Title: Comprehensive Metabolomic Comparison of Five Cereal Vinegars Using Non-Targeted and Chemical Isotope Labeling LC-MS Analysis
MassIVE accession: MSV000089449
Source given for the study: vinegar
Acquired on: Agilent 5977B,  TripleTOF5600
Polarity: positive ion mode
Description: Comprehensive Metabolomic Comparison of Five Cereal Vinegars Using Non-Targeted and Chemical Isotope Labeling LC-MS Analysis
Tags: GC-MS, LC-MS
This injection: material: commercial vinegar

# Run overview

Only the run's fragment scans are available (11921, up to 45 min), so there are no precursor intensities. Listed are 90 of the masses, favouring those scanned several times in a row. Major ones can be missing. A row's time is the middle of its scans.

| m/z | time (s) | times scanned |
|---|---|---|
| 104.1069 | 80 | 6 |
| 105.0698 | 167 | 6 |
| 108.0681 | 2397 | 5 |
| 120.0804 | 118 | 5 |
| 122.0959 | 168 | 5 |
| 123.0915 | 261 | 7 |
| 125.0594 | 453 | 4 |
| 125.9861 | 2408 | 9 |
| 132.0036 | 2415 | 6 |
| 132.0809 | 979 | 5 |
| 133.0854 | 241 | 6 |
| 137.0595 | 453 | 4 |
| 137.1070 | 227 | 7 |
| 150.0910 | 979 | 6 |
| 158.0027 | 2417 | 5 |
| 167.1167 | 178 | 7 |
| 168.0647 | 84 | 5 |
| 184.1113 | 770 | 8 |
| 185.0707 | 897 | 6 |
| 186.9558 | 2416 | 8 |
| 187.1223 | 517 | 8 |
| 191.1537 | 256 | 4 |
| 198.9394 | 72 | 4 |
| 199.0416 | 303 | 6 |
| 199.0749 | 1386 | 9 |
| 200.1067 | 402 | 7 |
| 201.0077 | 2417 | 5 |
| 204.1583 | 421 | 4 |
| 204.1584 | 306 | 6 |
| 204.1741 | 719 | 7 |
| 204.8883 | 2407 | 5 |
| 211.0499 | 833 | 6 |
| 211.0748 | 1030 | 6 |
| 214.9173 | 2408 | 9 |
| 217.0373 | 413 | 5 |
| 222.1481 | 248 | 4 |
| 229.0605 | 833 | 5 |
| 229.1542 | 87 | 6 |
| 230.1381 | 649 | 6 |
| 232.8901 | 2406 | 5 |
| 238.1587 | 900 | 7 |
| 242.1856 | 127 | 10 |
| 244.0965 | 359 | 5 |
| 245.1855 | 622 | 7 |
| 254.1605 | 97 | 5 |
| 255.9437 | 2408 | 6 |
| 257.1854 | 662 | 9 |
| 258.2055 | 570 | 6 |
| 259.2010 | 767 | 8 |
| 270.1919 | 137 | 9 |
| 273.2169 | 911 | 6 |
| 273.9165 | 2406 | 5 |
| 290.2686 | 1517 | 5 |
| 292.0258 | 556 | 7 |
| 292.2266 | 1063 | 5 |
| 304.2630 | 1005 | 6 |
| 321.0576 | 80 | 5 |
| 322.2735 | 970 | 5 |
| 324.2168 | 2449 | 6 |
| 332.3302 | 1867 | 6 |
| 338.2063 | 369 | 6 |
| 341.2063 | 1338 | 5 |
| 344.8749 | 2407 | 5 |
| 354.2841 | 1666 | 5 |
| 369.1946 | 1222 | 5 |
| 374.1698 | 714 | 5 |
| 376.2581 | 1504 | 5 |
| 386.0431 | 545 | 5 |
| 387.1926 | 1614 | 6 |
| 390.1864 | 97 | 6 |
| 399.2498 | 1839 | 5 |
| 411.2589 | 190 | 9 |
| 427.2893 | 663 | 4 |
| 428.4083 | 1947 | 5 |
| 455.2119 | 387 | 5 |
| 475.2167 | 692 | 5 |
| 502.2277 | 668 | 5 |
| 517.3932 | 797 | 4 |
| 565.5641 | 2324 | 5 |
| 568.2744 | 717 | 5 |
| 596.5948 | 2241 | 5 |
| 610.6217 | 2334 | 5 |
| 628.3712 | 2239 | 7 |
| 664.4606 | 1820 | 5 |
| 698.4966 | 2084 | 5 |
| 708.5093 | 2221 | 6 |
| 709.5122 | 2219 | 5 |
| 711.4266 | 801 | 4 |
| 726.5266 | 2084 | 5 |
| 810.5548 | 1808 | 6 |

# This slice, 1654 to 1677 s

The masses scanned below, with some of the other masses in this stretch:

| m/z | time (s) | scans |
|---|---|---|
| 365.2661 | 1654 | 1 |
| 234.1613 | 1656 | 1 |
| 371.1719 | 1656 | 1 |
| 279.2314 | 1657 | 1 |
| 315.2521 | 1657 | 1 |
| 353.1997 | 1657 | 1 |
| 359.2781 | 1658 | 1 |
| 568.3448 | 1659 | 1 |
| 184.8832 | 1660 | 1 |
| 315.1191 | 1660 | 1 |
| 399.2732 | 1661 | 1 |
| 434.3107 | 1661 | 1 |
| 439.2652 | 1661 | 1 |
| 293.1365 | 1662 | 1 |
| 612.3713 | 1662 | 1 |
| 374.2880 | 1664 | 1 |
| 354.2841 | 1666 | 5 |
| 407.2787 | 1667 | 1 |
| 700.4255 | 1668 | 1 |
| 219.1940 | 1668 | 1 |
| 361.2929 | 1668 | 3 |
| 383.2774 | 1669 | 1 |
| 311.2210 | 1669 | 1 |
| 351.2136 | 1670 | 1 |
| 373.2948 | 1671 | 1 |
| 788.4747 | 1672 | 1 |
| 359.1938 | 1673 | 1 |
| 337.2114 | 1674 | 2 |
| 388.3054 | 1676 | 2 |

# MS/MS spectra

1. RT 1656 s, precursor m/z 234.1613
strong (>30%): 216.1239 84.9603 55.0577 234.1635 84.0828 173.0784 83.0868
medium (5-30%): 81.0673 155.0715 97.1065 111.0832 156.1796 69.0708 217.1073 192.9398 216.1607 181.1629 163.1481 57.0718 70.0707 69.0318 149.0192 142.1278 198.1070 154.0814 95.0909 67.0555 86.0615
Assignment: Low-mass fragments fit 163.1481 C12H19+, 69.0708 C5H9+.

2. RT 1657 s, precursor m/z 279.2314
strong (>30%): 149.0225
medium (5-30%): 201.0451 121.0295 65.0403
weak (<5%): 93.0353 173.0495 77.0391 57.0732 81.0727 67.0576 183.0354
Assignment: Tentative composition C18H31O2+. Possibly formed in the source. Much of the strong signal is not assigned to this ion.

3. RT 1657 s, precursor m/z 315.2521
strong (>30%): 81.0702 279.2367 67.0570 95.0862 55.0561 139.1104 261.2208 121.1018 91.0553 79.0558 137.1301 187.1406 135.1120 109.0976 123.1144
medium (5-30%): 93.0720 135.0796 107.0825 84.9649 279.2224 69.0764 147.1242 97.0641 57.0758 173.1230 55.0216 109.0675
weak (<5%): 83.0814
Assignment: Ion formula C18H35O4+; adduct and structure open. A better scan would help confirm this. Much of the strong signal is not assigned to this ion.

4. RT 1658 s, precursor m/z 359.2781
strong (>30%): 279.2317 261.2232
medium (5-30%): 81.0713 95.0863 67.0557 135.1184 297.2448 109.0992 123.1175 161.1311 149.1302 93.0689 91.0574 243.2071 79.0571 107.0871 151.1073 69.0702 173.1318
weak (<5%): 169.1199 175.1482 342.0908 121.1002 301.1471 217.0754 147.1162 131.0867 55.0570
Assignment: Tentative composition C20H39O5+. (p = 0.82).
Annotated peaks: 279.2317 C18H31O2+ | 261.2232 C18H29O+ | 175.1482 C13H19+ | 173.1318 C13H17+ | 147.1162 C11H15+ | 131.0867 C10H11+ | 123.1175 C9H15+ | 121.1002 C9H13+ | 95.0863 C7H11+ | 93.0689 C7H9+ | 69.0702 C5H9+

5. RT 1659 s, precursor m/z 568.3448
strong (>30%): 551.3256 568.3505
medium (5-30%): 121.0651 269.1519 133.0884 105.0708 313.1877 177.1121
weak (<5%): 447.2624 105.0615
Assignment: Low-mass fragments fit 105.0708 C8H9+. Formula candidates: C30H50NO9+ 0.23.

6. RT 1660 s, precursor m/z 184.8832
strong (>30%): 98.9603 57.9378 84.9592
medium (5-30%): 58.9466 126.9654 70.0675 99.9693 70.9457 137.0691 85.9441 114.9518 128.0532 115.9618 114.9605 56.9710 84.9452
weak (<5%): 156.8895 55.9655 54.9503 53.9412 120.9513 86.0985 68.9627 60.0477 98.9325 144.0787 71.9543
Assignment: Reads as inorganic or metal-containing ion. (p = 0.80)

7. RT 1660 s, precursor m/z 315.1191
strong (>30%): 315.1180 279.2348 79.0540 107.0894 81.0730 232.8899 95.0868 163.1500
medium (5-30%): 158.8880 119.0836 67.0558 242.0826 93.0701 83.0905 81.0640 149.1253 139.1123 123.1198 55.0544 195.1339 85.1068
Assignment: Low-mass fragments fit 139.1123 C9H15O+, 93.0701 C7H9+, 79.0540 C6H7+, 55.0544 C4H7+.

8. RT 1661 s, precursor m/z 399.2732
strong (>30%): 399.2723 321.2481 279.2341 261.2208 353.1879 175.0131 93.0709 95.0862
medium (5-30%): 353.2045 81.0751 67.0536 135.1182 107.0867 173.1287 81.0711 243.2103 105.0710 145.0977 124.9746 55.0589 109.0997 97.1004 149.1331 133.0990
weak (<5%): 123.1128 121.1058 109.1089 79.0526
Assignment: Tentative composition C22H39O6+.

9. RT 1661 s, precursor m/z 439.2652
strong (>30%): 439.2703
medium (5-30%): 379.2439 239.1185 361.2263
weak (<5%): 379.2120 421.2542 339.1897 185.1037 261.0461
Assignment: Mass differences fit H2O to 421.2542, C2H4O2 to 379.2439.

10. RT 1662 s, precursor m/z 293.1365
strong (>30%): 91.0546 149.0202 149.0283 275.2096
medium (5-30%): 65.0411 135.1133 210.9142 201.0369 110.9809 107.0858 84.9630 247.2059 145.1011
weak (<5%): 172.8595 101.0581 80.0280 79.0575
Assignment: Low-mass fragments fit 145.1011 C11H13+, 107.0858 C8H11+, 91.0546 C7H7+.

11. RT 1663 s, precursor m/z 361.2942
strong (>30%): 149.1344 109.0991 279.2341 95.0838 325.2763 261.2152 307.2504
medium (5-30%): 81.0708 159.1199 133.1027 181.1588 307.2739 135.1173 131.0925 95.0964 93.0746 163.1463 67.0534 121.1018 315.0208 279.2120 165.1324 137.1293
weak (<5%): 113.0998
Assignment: Mass differences fit 2 H2O to 325.2763. Low-mass fragments fit 135.1173 C10H15+, 121.1018 C9H13+, 81.0708 C6H9+.

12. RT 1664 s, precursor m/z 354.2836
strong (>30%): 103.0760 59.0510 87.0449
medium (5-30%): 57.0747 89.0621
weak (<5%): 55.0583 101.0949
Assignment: Low-mass fragments fit 103.0760 C5H11O2+, 87.0449 C4H7O2+.

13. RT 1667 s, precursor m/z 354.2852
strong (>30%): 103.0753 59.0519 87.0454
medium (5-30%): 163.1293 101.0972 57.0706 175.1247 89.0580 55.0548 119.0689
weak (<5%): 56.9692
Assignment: Low-mass fragments fit 101.0972 C6H13O+, 57.0706 C4H9+, 55.0548 C4H7+.

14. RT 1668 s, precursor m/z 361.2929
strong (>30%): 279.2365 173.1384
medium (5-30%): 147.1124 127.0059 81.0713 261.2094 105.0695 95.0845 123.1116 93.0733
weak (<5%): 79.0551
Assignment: Low-mass fragments fit 147.1124 C6H15N2O2+, 105.0695 C8H9+.

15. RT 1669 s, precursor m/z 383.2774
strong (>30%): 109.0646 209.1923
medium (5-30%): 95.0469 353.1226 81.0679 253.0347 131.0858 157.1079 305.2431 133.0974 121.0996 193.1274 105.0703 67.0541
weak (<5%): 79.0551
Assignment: Low-mass fragments fit 157.1079 C6H13N4O+, 131.0858 C10H11+, 105.0703 C8H9+, 67.0541 C5H7+.

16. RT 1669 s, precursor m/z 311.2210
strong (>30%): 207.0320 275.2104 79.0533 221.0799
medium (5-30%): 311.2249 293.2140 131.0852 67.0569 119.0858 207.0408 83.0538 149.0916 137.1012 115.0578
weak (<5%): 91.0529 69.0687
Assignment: Tentative composition C18H31O4+. This spectrum alone may not be enough to confirm it. Much of the strong signal is not assigned to this ion.

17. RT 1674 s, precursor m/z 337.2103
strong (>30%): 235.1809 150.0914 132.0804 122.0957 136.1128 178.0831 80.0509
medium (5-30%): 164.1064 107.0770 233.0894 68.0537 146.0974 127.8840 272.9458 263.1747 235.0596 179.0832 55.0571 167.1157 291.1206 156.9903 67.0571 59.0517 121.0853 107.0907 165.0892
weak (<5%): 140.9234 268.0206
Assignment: Tentative composition C18H29N2O4+. (p = 0.69).
Annotated peaks: 263.1747 C15H23N2O2+ (C3H6O2 lost) | 235.1809 C14H23N2O+ | 164.1064 C10H14NO+ | 150.0914 C9H12NO+ | 146.0974 C10H12N+ | 136.1128 C9H14N+ | 132.0804 C9H10N+ | 122.0957 C8H12N+ | 121.0853 C5H13O3+

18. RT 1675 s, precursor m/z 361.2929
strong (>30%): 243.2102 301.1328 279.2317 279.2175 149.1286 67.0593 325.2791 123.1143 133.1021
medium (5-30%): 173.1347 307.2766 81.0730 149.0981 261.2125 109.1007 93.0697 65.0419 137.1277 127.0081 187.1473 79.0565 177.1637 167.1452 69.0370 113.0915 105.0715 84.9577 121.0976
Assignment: Low-mass fragments fit 133.1021 C10H13+, 109.1007 C8H13+, 93.0697 C7H9+.

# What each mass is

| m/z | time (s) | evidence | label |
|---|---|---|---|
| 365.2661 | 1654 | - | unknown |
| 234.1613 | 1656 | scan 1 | unknown |
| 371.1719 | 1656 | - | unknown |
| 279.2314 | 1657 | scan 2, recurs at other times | tentatively C18H31O2+ (the spectrum may be mixed) (perhaps background, or a peak's tail) |
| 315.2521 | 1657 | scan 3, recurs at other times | probably C18H35O4+ (the spectrum may be mixed) (perhaps background, or a peak's tail) |
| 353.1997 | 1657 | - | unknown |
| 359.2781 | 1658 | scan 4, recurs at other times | tentatively C20H39O5+ (perhaps background, or a peak's tail) |
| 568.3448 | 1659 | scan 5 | unknown |
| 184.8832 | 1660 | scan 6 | probably an inorganic or metal-containing ion |
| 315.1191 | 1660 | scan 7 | unknown |
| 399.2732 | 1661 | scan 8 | tentatively C22H39O6+ |
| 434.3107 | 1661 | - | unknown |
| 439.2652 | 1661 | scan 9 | unknown |
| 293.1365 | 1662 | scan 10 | unknown |
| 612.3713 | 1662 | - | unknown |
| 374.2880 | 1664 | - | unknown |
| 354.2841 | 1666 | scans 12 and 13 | unknown |
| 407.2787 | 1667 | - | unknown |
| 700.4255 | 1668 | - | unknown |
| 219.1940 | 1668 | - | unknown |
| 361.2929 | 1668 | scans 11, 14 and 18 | unknown |
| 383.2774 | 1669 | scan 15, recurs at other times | unknown (perhaps background, or a peak's tail) |
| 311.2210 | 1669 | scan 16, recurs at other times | tentatively C18H31O4+ (the spectrum may be mixed) (perhaps background, or a peak's tail) |
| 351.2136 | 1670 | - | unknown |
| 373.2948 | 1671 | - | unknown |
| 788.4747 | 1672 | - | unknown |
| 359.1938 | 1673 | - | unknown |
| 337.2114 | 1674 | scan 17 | tentatively C18H29N2O4+ |
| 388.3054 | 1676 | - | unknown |